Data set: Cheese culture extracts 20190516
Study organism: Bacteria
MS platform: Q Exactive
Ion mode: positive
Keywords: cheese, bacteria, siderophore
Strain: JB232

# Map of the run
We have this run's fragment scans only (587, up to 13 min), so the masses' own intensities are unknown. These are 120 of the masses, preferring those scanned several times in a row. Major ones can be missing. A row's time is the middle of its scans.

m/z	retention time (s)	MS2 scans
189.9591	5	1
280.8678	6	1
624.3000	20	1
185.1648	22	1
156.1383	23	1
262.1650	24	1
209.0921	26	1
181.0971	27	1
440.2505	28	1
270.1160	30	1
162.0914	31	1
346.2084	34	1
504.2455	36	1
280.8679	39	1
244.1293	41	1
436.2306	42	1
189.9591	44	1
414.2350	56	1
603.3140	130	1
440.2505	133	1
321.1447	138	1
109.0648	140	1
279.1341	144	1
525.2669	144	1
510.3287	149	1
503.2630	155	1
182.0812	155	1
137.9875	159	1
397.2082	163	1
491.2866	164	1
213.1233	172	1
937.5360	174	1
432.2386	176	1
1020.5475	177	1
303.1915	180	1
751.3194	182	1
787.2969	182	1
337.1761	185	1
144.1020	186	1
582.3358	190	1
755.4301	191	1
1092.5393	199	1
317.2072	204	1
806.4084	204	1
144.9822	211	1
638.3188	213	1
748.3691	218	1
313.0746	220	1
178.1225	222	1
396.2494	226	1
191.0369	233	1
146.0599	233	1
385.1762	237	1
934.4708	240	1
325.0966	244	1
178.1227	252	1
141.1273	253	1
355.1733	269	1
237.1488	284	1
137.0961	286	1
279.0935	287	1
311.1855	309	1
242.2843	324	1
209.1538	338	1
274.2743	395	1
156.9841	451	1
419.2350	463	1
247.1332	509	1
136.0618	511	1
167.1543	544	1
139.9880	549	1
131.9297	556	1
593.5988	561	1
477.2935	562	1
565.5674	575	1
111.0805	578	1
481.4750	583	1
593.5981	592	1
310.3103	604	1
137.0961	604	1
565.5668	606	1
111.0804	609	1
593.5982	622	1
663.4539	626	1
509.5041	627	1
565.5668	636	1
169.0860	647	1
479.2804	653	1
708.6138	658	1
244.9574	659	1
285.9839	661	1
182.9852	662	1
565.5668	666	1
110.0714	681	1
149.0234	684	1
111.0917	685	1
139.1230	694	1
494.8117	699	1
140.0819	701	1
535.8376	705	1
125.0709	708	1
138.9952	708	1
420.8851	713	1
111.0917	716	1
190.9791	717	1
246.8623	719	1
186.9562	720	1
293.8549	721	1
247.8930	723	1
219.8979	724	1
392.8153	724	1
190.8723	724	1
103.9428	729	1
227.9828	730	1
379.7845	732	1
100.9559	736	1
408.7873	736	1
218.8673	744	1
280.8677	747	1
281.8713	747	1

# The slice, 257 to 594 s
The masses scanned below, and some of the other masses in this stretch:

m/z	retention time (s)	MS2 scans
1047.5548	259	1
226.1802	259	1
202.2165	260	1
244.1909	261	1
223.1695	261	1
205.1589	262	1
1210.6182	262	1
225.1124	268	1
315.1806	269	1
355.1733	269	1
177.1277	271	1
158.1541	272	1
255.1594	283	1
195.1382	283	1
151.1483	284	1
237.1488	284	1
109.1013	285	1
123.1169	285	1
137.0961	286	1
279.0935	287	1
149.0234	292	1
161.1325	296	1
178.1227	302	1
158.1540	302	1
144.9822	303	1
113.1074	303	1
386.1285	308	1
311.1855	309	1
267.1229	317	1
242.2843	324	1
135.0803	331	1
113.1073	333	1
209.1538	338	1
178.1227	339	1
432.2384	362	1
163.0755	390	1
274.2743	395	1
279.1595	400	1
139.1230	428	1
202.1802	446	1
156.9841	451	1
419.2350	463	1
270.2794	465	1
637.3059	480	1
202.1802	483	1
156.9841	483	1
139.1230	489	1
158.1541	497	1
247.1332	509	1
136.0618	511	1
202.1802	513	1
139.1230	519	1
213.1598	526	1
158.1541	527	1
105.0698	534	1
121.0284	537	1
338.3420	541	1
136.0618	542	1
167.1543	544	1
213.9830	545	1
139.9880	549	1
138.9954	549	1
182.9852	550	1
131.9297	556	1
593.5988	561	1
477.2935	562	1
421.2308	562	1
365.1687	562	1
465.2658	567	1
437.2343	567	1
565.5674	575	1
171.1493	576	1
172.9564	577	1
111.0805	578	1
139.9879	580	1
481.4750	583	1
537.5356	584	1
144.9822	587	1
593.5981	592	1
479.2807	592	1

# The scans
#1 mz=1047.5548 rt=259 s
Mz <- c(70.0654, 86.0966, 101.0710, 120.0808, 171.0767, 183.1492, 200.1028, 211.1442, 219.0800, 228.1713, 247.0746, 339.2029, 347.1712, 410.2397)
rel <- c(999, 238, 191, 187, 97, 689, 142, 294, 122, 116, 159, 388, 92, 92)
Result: Ion formula C49H79N10O13S+; adduct and structure open.
Peaks:
- m/z 228.1713 C11H22N3O2+
- m/z 200.1028 C8H14N3O3+
- m/z 183.1492 C10H19N2O+
- m/z 171.0767 C7H11N2O3+
- m/z 120.0808 C8H10N+
- m/z 101.0710 C4H9N2O+
- m/z 86.0966 C5H12N+
- m/z 70.0654 C4H8N+

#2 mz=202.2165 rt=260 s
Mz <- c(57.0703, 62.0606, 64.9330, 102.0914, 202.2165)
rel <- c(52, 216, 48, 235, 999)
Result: Ion formula C12H28NO+; adduct and structure open.
Peaks:
- m/z 202.2165 C12H28NO+ (precursor)
- m/z 102.0914 C5H12NO+
- m/z 62.0606 C2H8NO+
- m/z 57.0703 C4H9+

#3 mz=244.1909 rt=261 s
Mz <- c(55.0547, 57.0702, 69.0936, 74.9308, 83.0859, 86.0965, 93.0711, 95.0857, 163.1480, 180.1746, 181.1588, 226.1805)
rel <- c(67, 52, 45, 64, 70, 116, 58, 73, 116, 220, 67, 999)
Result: C13H26NO3+; most likely C13H25NO3 as [M+H]+. No structure assigned. Likely class: Fatty Acyls.
Chance of each structure for C13H25NO3 [M+H]+:
- 21% 13-amino-13-oxotridecanoic acid, NC(=O)CCCCCCCCCCCC(=O)O (in silico)
- 79% none of these
Peaks:
- m/z 226.1805 C13H24NO2+ (loss of H2O)
- m/z 181.1588 C12H21O+ (loss of CH5NO2)
- m/z 180.1746 C12H22N+ (loss of CH2O2 + H2O)
- m/z 163.1480 C12H19+
- m/z 95.0857 C7H11+
- m/z 86.0965 C5H12N+
- m/z 83.0859 C6H11+
- m/z 57.0702 C4H9+
- m/z 55.0547 C4H7+

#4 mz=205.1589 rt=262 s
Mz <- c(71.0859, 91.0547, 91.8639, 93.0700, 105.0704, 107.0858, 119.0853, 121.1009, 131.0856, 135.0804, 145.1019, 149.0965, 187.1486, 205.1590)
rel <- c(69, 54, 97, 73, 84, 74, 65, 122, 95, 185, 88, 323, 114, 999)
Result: Ion formula C14H21O+; adduct and structure open.
Peaks:
- m/z 205.1590 C14H21O+ (precursor)
- m/z 187.1486 C14H19+ (loss of H2O)
- m/z 149.0965 C10H13O+ (loss of C4H8)
- m/z 145.1019 C11H13+ (loss of C3H8O)
- m/z 135.0804 C9H11O+ (loss of C5H10)
- m/z 131.0856 C10H11+ (loss of C4H10O)
- m/z 121.1009 C9H13+ (loss of C5H8O)
- m/z 119.0853 C9H11+ (loss of C5H10O)
- m/z 107.0858 C8H11+ (loss of C6H10O)
- m/z 105.0704 C8H9+
- m/z 93.0700 C7H9+
- m/z 91.0547 C7H7+
- m/z 71.0859 C5H11+

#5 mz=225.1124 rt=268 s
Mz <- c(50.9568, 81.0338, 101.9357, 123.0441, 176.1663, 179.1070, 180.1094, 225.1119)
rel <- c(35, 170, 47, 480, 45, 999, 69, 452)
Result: C12H17O4+; most likely C12H16O4 as [M+H]+. No structure assigned.
Peaks:
- m/z 225.1119 C12H17O4+ (precursor)
- m/z 179.1070 C11H15O2+ (loss of CH2O2)
- m/z 123.0441 C7H7O2+
- m/z 81.0338 C5H5O+

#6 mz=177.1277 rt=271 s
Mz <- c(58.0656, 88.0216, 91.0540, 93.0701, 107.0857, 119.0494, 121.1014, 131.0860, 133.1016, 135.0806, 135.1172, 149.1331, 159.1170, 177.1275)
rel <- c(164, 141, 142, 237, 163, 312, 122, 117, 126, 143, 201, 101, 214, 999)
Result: Ion formula C12H17O+; adduct and structure open.
Peaks:
- m/z 177.1275 C12H17O+ (precursor)
- m/z 159.1170 C12H15+ (loss of H2O)
- m/z 149.1331 C11H17+ (loss of CO)
- m/z 135.1172 C10H15+ (loss of C2H2O)
- m/z 135.0806 C9H11O+ (loss of C3H6)
- m/z 133.1016 C10H13+ (loss of C2H4O)
- m/z 131.0860 C10H11+ (loss of C2H6O)
- m/z 121.1014 C9H13+ (loss of C3H4O)
- m/z 119.0494 C8H7O+ (loss of C4H10)
- m/z 107.0857 C8H11+ (loss of C4H6O)
- m/z 93.0701 C7H9+ (loss of C5H8O)
- m/z 91.0540 C7H7+ (loss of C5H10O)

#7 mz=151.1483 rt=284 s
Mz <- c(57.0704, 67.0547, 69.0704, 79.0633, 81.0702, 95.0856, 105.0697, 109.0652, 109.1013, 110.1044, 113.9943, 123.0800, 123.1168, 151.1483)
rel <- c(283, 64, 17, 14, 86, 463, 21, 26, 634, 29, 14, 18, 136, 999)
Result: Ion formula C11H19+; adduct and structure open.
Peaks:
- m/z 151.1483 C11H19+ (precursor)
- m/z 123.1168 C9H15+ (loss of C2H4)
- m/z 109.1013 C8H13+ (loss of C3H6)
- m/z 95.0856 C7H11+ (loss of C4H8)
- m/z 81.0702 C6H9+ (loss of C5H10)
- m/z 67.0547 C5H7+ (loss of C6H12)
- m/z 57.0704 C4H9+ (loss of C7H10)

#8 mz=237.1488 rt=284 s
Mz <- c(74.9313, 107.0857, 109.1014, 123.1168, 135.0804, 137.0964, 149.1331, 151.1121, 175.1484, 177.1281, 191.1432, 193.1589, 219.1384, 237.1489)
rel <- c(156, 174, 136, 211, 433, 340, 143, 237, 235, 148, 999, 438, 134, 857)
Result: Ion formula C14H21O3+; adduct and structure open.
Peaks:
- m/z 237.1489 C14H21O3+ (precursor)
- m/z 219.1384 C14H19O2+ (loss of H2O)
- m/z 193.1589 C13H21O+ (loss of CO2)
- m/z 191.1432 C13H19O+ (loss of CH2O2)
- m/z 177.1281 C12H17O+ (loss of C2H4O2)
- m/z 175.1484 C13H19+ (loss of CH2O3)
- m/z 151.1121 C10H15O+ (loss of C4H6O2)
- m/z 149.1331 C11H17+ (loss of C3H4O3)
- m/z 137.0964 C9H13O+
- m/z 135.0804 C9H11O+
- m/z 123.1168 C9H15+
- m/z 109.1014 C8H13+
- m/z 107.0857 C8H11+

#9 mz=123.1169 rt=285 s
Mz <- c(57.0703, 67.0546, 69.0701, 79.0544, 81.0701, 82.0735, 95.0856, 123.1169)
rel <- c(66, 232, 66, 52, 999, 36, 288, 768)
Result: Ion formula C9H15+; adduct and structure open.
Peaks:
- m/z 123.1169 C9H15+ (precursor)
- m/z 95.0856 C7H11+ (loss of C2H4)
- m/z 81.0701 C6H9+ (loss of C3H6)
- m/z 79.0544 C6H7+ (loss of C3H8)
- m/z 69.0701 C5H9+ (loss of C4H6)
- m/z 67.0546 C5H7+ (loss of C4H8)
- m/z 57.0703 C4H9+ (loss of C5H6)

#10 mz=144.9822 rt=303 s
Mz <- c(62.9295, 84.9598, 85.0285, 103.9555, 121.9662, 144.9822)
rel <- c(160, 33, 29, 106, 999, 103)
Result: Reads as inorganic or metal-containing ion.

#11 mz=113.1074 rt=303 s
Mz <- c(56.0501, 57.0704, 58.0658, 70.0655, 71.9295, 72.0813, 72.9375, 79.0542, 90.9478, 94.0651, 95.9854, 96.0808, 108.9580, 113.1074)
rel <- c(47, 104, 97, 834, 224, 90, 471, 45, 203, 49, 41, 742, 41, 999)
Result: C6H13N2+; most likely C6H12N2 as [M+H]+. No structure assigned.
Peaks:
- m/z 113.1074 C6H13N2+ (precursor)
- m/z 96.0808 C6H10N+ (loss of NH3)
- m/z 72.0813 C4H10N+ (loss of C2H3N)
- m/z 70.0655 C4H8N+ (loss of C2H5N)
- m/z 58.0658 C3H8N+ (loss of C3H5N)
- m/z 57.0704 C4H9+ (loss of C2H4N2)
- m/z 56.0501 C3H6N+ (loss of C3H7N)

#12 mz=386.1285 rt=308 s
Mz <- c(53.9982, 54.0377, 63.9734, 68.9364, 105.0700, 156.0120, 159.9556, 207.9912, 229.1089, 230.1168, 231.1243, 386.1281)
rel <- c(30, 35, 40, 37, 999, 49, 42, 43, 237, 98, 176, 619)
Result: C18H20N5O3S+; most likely C18H19N5O3S as [M+H]+. No structure assigned.
Peaks:
- m/z 386.1281 C18H20N5O3S+ (precursor)
- m/z 231.1243 C12H15N4O+
- m/z 229.1089 C12H13N4O+
- m/z 156.0120 C6H6NO2S+
- m/z 105.0700 C8H9+

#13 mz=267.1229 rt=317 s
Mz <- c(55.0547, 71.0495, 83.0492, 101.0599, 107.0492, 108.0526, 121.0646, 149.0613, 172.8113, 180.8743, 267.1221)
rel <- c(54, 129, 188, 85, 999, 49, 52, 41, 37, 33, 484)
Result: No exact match. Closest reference: Phomopsolid B, CC=C(C)C(=O)OC1C=CC(=O)OC1C=CC(O)C(C)O ([M+H-H2O]+ 279.1227), shifted by -12.0000 (-C). 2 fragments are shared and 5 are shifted. That gives C14H19O5+. Treat the relationship as a lead only.
Peaks:
- m/z 267.1221 C14H19O5+ (precursor)
- m/z 121.0646 C8H9O+
- m/z 107.0492 C7H7O+
- m/z 101.0599 C5H9O2+
- m/z 83.0492 C5H7O+
- m/z 71.0495 C4H7O+
- m/z 55.0547 C4H7+

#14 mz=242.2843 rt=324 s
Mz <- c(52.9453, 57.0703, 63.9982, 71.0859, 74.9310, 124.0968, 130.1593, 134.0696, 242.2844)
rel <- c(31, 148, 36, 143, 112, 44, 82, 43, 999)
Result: Ion formula C16H36N+; adduct and structure open. Likely class: Organonitrogen compounds. A better scan would help confirm this.
Peaks:
- m/z 242.2844 C16H36N+ (precursor)
- m/z 130.1593 C8H20N+
- m/z 71.0859 C5H11+
- m/z 57.0703 C4H9+

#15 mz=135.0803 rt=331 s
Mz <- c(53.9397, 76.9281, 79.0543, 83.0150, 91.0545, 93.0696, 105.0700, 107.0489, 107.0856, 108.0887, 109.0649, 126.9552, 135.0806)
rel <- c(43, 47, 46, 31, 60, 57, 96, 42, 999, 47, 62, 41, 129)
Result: C9H11O+; most likely C9H10O as [M+H]+. No structure assigned. Likely class: Benzene and substituted derivatives.
Chance of each structure for C9H10O [M+H]+:
- 15% 3,4-Dimethylbenzaldehyde, Cc1ccc(C=O)cc1C
- 7% 2,4-Dimethylbenzaldehyde, Cc1ccc(C=O)c(C)c1
- 4% 3,5-Dimethylbenzaldehyde, Cc1cc(C)cc(C=O)c1
- 74% none of these
Peaks:
- m/z 135.0806 C9H11O+ (precursor)
- m/z 109.0649 C7H9O+ (loss of C2H2)
- m/z 107.0856 C8H11+ (loss of CO)
- m/z 107.0489 C7H7O+ (loss of C2H4)
- m/z 105.0700 C8H9+ (loss of CH2O)
- m/z 93.0696 C7H9+ (loss of C2H2O)
- m/z 91.0545 C7H7+ (loss of C2H4O)
- m/z 79.0543 C6H7+ (loss of C3H4O)

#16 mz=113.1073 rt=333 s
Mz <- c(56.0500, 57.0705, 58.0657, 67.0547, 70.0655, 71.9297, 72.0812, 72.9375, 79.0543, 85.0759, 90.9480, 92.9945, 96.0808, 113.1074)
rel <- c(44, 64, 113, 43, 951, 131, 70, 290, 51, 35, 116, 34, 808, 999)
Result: C6H13N2+; most likely C6H12N2 as [M+H]+. No structure assigned.
Peaks:
- m/z 113.1074 C6H13N2+ (precursor)
- m/z 96.0808 C6H10N+ (loss of NH3)
- m/z 72.0812 C4H10N+ (loss of C2H3N)
- m/z 70.0655 C4H8N+ (loss of C2H5N)
- m/z 67.0547 C5H7+ (loss of CH6N2)
- m/z 58.0657 C3H8N+ (loss of C3H5N)
- m/z 57.0705 C4H9+ (loss of C2H4N2)
- m/z 56.0500 C3H6N+ (loss of C3H7N)

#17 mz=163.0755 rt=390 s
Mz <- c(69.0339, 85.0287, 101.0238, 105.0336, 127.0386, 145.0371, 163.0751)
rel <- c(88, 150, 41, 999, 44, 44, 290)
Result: C10H11O2+; most likely C10H10O2 as [M+H]+. No structure assigned.
Chance of each structure for C10H10O2 [M+H]+:
- 44% Benzoylacetone, CC(=O)CC(=O)c1ccccc1
- 8% 1-(7-methoxycyclohepta-1,3,4,6-tetraen-1-yl)ethanone, COC1=CC=C=CC=C1C(C)=O
- 6% Allyl benzoate, C=CCOC(=O)c1ccccc1
- 42% none of these
Peaks:
- m/z 163.0751 C10H11O2+ (precursor)
- m/z 105.0336 C7H5O+ (loss of C3H6O)
- m/z 85.0287 C4H5O2+ (loss of C6H6)
- m/z 69.0339 C4H5O+ (loss of C6H6O)

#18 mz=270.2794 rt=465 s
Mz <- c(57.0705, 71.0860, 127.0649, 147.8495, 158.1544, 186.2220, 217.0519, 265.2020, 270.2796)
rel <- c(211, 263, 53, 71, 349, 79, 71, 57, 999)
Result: C17H36NO+; most likely C17H35NO as [M+H]+. No structure assigned.
Chance of each structure for C17H35NO [M+H]+:
- 28% N,N-bis(2-ethylhexyl)formamide, CCCCC(CC)CN(C=O)CC(CC)CCCC
- 6% N,N-dioctylformamide, CCCCCCCCN(C=O)CCCCCCCC
- 4% N-octylnonanamide, CCCCCCCCNC(=O)CCCCCCCC
- 62% none of these
Peaks:
- m/z 270.2796 C17H36NO+ (precursor)
- m/z 186.2220 C12H28N+ (loss of C5H8O)
- m/z 158.1544 C9H20NO+
- m/z 71.0860 C5H11+
- m/z 57.0705 C4H9+

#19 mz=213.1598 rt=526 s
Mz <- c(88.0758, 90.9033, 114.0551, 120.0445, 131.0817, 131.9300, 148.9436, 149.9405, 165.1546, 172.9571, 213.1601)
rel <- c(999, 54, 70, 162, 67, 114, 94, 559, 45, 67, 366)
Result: Tentatively N-cyclohexylmorpholine-4-carboxamide, O=C(NC1CCCCC1)N1CCOCC1 or a related isomer (C11H20N2O2, [M+H]+).
Chance of each structure for C11H20N2O2 [M+H]+:
- 39% N-cyclohexylmorpholine-4-carboxamide, O=C(NC1CCCCC1)N1CCOCC1
- 61% none of these
Peaks:
- m/z 213.1601 C11H21N2O2+ (precursor)
- m/z 131.0817 C5H11N2O2+ (loss of C6H10)
- m/z 114.0551 C5H8NO2+ (loss of C6H13N)
- m/z 88.0758 C4H10NO+

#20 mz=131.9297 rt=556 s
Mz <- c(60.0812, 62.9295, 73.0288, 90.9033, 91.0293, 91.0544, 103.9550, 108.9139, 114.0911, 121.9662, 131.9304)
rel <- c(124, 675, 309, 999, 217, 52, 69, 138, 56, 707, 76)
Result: Reads as inorganic or metal-containing ion.

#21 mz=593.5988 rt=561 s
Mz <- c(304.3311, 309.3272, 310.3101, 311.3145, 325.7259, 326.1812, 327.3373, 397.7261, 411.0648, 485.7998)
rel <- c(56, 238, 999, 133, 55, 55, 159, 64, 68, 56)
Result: [M+H]+ of C38H76N2O2; probably CCCCCCCCCCCCCCCCCC(=O)NCCNC(=O)CCCCCCCCCCCCCCCCC or a near isomer.
Peaks:
- m/z 327.3373 C20H43N2O+
- m/z 310.3101 C20H40NO+
- m/z 309.3272 C20H41N2+

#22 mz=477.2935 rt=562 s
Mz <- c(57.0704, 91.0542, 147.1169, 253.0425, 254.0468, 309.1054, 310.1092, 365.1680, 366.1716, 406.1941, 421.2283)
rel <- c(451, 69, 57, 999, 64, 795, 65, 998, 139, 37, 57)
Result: Best ion formula, uncertain: C28H43FO3P+.
Chance of each structure for C28H42FO3P [M+H]+:
- 49% CC(C)(C)c1ccc(OP(=O)(F)Oc2ccc(C(C)(C)C)cc2C(C)(C)C)c(C(C)(C)C)c1
- 51% none of these
Peaks:
- m/z 365.1680 C20H27FO3P+
- m/z 309.1054 C16H19FO3P+
- m/z 147.1169 C11H15+
- m/z 91.0542 C7H7+
- m/z 57.0704 C4H9+

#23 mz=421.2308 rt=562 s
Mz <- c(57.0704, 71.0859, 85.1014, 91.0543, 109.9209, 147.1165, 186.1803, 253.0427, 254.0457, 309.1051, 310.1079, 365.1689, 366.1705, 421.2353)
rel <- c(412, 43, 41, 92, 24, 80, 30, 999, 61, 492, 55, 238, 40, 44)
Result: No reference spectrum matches. Formula candidates: C26H33N2OS+ 0.61. Top candidate: [M+H]+ of C26H32N2OS. If C26H33N2OS+: assigned product ions: 365.1689 C22H25N2OS+, 309.1051 C18H17N2OS+, 253.0427 C14H9N2OS+, 147.1165 C11H15+, 91.0543 C7H7+, 85.1014 C6H13+, 71.0859 C5H11+, 57.0704 C4H9+. Neutral losses: C4H8 to 365.1689.

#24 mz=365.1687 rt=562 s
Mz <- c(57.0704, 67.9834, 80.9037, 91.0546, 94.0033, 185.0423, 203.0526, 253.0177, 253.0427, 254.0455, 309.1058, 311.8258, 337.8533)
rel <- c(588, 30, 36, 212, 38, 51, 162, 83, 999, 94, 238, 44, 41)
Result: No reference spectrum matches. Formula candidates: C22H25N2OS+ 0.52. Top candidate: [M+H]+ of C22H24N2OS. If C22H25N2OS+: peaks explained: 309.1058 C18H17N2OS+, 253.0427 C14H9N2OS+, 203.0526 C12H11OS+, 185.0423 C12H9S+, 91.0546 C7H7+, 57.0704 C4H9+. Neutral losses: C4H8 to 309.1058.

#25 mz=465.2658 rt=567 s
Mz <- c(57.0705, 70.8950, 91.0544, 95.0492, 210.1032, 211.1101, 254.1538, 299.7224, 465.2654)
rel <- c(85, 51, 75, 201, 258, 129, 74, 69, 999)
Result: Best ion formula, uncertain: C30H33N4O+. A better scan would help confirm this.
Peaks:
- m/z 465.2654 C30H33N4O+ (precursor)
- m/z 254.1538 C17H20NO+
- m/z 211.1101 C13H13N3+•
- m/z 210.1032 C13H12N3+
- m/z 95.0492 C6H7O+
- m/z 91.0544 C7H7+
- m/z 57.0705 C4H9+

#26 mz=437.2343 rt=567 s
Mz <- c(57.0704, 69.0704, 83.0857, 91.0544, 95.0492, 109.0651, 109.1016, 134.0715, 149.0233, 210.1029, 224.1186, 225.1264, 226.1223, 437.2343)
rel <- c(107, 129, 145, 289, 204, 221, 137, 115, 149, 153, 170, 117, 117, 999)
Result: Best ion formula, uncertain: C28H29N4O+.
Peaks:
- m/z 437.2343 C28H29N4O+ (precursor)
- m/z 226.1223 C15H16NO+
- m/z 225.1264 C14H15N3+•
- m/z 224.1186 C14H14N3+
- m/z 210.1029 C13H12N3+
- m/z 134.0715 C7H8N3+
- m/z 109.1016 C8H13+
- m/z 109.0651 C7H9O+
- m/z 95.0492 C6H7O+
- m/z 91.0544 C7H7+
- m/z 83.0857 C6H11+
- m/z 69.0704 C5H9+
- m/z 57.0704 C4H9+

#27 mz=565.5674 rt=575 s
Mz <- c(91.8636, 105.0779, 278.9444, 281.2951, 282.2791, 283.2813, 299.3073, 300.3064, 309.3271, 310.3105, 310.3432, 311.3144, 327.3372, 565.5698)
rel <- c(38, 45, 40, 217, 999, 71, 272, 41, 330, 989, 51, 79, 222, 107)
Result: [M+H]+ of C36H72N2O2; probably N-[2-(hexadecanoylamino)ethyl]octadecanamide, CCCCCCCCCCCCCCCCCC(=O)NCCNC(=O)CCCCCCCCCCCCCCC or a near isomer.
Peaks:
- m/z 565.5698 C36H73N2O2+ (precursor)
- m/z 327.3372 C20H43N2O+
- m/z 310.3105 C20H40NO+
- m/z 309.3271 C20H41N2+
- m/z 282.2791 C18H36NO+
- m/z 281.2951 C18H37N2+

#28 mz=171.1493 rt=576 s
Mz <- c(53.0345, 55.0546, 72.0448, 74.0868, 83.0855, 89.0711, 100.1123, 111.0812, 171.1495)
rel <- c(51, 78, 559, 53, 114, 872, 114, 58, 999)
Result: C9H19N2O+; most likely C9H18N2O as [M+H]+. No structure assigned.
Chance of each structure for C9H18N2O [M+H]+:
- 14% 3-Cyclohexyl-1,1-dimethylurea, CN(C)C(=O)NC1CCCCC1
- 86% none of these
Peaks:
- m/z 171.1495 C9H19N2O+ (precursor)
- m/z 111.0812 C7H11O+ (loss of C2H8N2)
- m/z 100.1123 C6H14N+ (loss of C3H5NO)
- m/z 89.0711 C3H9N2O+ (loss of C6H10)
- m/z 83.0855 C6H11+ (loss of C3H8N2O)
- m/z 72.0448 C3H6NO+ (loss of C6H13N)
- m/z 55.0546 C4H7+

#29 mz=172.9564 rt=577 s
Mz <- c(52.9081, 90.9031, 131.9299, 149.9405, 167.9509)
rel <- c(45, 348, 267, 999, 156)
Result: Reads as inorganic or metal-containing ion.

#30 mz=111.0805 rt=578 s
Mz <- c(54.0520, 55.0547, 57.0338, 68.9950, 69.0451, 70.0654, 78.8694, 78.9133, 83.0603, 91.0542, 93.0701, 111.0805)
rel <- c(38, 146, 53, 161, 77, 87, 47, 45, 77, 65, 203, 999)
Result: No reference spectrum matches. No formula scored well. Neutral losses: H2O to 93.0701. By mass alone: 93.0701 C7H9+, 83.0603 C4H7N2+, 70.0654 C4H8N+, 69.0451 C3H5N2+, 57.0338 C3H5O+, 55.0547 C4H7+. Possible markers: 70.0654 (proline immonium).

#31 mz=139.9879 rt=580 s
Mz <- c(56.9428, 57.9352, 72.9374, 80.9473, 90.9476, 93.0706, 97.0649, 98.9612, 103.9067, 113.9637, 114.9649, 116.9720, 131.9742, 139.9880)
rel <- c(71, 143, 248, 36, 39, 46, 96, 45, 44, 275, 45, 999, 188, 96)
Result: Reads as inorganic or metal-containing ion.

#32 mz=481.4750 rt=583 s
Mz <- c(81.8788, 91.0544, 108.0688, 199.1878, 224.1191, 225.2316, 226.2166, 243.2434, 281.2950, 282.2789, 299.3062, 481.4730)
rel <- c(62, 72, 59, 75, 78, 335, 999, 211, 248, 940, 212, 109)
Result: C30H61N2O2+; most likely C30H60N2O2 as [M+H]+. No structure assigned.
Chance of each structure for C30H60N2O2 [M+H]+:
- 18% CCCCCCCCCCCCCCCC(=O)NCCNC(=O)CCCCCCCCCCC (in silico)
- 82% none of these
Peaks:
- m/z 481.4730 C30H61N2O2+ (precursor)
- m/z 299.3062 C18H39N2O+
- m/z 282.2789 C18H36NO+
- m/z 281.2950 C18H37N2+
- m/z 243.2434 C14H31N2O+
- m/z 226.2166 C14H28NO+
- m/z 91.0544 C7H7+

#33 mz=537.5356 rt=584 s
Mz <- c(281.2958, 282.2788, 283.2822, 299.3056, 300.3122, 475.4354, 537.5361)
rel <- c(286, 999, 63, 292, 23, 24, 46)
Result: Tentatively N-[2-(hexadecanoylamino)ethyl]hexadecanamide, CCCCCCCCCCCCCCCC(=O)NCCNC(=O)CCCCCCCCCCCCCCC or a related isomer (C34H68N2O2, [M+H]+).
Peaks:
- m/z 537.5361 C34H69N2O2+ (precursor)
- m/z 299.3056 C18H39N2O+
- m/z 282.2788 C18H36NO+
- m/z 281.2958 C18H37N2+

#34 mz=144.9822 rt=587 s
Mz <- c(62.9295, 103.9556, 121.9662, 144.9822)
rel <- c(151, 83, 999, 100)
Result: Reads as inorganic or metal-containing ion.

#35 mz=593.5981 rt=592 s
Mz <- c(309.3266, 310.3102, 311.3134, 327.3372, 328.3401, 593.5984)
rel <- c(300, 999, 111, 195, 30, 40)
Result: [M+H]+ of C38H76N2O2; probably CCCCCCCCCCCCCCCCCC(=O)NCCNC(=O)CCCCCCCCCCCCCCCCC or a near isomer.
Peaks:
- m/z 593.5984 C38H77N2O2+ (precursor)
- m/z 327.3372 C20H43N2O+
- m/z 310.3102 C20H40NO+
- m/z 309.3266 C20H41N2+

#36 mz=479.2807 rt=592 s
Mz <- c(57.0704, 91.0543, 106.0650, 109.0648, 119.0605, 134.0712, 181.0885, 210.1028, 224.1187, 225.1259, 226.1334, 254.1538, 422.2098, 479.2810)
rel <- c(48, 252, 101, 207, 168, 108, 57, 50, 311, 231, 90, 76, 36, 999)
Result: C31H35N4O+; most likely C31H34N4O as [M+H]+. No structure assigned.
Peaks:
- m/z 479.2810 C31H35N4O+ (precursor)
- m/z 422.2098 C27H26N4O+•
- m/z 254.1538 C17H20NO+
- m/z 226.1334 C14H16N3+
- m/z 225.1259 C14H15N3+•
- m/z 224.1187 C14H14N3+
- m/z 210.1028 C13H12N3+
- m/z 181.0885 C13H11N+•
- m/z 134.0712 C7H8N3+
- m/z 119.0605 C7H7N2+
- m/z 109.0648 C7H9O+
- m/z 106.0650 C7H8N+
- m/z 91.0543 C7H7+
- m/z 57.0704 C4H9+

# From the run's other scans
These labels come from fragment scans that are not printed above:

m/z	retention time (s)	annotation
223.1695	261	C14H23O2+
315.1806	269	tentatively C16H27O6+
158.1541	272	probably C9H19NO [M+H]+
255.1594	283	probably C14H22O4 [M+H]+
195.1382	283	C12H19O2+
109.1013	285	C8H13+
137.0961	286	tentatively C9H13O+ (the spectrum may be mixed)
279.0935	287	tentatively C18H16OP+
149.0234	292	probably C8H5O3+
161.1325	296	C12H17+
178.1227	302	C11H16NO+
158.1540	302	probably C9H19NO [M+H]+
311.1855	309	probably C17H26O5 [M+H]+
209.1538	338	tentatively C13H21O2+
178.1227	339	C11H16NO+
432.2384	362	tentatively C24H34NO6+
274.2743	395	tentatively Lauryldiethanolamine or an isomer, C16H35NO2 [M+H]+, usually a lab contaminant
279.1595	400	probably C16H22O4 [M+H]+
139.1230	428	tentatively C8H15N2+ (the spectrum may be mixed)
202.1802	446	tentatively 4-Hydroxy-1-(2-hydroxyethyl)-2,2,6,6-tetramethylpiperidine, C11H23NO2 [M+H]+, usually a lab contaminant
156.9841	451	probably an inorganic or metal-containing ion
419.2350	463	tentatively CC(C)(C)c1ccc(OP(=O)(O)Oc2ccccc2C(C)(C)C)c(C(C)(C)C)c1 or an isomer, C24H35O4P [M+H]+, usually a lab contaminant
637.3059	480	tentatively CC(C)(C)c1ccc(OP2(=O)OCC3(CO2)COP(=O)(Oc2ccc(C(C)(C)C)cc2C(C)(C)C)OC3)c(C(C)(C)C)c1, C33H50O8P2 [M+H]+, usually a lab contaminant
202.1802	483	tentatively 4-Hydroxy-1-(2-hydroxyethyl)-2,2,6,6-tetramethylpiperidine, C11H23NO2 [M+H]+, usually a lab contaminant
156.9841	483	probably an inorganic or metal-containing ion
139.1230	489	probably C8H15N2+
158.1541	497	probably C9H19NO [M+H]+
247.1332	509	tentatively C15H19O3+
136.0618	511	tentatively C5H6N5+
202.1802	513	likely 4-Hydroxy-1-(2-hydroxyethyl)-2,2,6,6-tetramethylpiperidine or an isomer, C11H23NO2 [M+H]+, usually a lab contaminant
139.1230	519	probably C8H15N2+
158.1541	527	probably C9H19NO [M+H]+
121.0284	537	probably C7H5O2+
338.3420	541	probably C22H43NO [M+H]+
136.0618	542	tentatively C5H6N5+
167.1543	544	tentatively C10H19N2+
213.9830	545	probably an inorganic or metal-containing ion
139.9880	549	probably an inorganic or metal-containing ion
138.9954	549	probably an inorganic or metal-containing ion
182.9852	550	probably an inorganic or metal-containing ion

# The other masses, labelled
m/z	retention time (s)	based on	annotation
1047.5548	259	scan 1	C49H79N10O13S+
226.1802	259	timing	probably [M+H-H2O]+ of the molecule that gives 244.1909 (C13H25NO3)
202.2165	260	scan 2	C12H28NO+
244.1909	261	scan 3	probably C13H25NO3 [M+H]+
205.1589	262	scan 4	C14H21O+
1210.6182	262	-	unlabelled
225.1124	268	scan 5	probably C12H16O4 [M+H]+
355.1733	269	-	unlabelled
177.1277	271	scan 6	C12H17O+
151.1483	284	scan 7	C11H19+
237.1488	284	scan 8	C14H21O3+
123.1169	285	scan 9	C9H15+
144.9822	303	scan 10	probably an inorganic or metal-containing ion
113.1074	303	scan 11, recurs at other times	probably C6H12N2 [M+H]+ (perhaps background, or a peak's tail)
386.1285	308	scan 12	probably C18H19N5O3S [M+H]+
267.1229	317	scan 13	C14H19O5+
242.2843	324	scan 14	probably C16H36N+
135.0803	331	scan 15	probably C9H10O [M+H]+
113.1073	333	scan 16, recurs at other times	probably C6H12N2 [M+H]+ (perhaps background, or a peak's tail)
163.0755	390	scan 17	probably C10H10O2 [M+H]+
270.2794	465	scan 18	probably C17H35NO [M+H]+
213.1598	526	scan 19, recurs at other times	tentatively N-cyclohexylmorpholine-4-carboxamide or an isomer, C11H20N2O2 [M+H]+, usually a lab contaminant (perhaps background, or a peak's tail)
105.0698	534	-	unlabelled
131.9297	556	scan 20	probably an inorganic or metal-containing ion
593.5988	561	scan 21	likely CCCCCCCCCCCCCCCCCC(=O)NCCNC(=O)CCCCCCCCCCCCCCCCC or an isomer, C38H76N2O2 [M+H]+, usually a lab contaminant
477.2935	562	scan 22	tentatively C28H43FO3P+
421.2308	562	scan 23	unlabelled
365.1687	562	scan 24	unlabelled
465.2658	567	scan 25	tentatively C30H33N4O+
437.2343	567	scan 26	tentatively C28H29N4O+
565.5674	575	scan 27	likely N-[2-(hexadecanoylamino)ethyl]octadecanamide or an isomer, C36H72N2O2 [M+H]+, usually a lab contaminant
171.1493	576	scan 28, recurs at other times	probably C9H18N2O [M+H]+ (perhaps background, or a peak's tail)
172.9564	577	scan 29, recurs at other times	probably an inorganic or metal-containing ion (perhaps background, or a peak's tail)
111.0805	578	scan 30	unlabelled
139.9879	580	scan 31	probably an inorganic or metal-containing ion
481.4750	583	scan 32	probably C30H60N2O2 [M+H]+
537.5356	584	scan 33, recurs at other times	tentatively N-[2-(hexadecanoylamino)ethyl]hexadecanamide or an isomer, C34H68N2O2 [M+H]+, usually a lab contaminant (perhaps background, or a peak's tail)
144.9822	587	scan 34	probably an inorganic or metal-containing ion
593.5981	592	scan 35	likely CCCCCCCCCCCCCCCCCC(=O)NCCNC(=O)CCCCCCCCCCCCCCCCC or an isomer, C38H76N2O2 [M+H]+, usually a lab contaminant
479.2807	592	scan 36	probably C31H34N4O [M+H]+

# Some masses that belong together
- At 261 s, 2 masses probably come from one molecule, C13H25NO3: 244.1909 [M+H]+ and 226.1802 [M+H-H2O]+.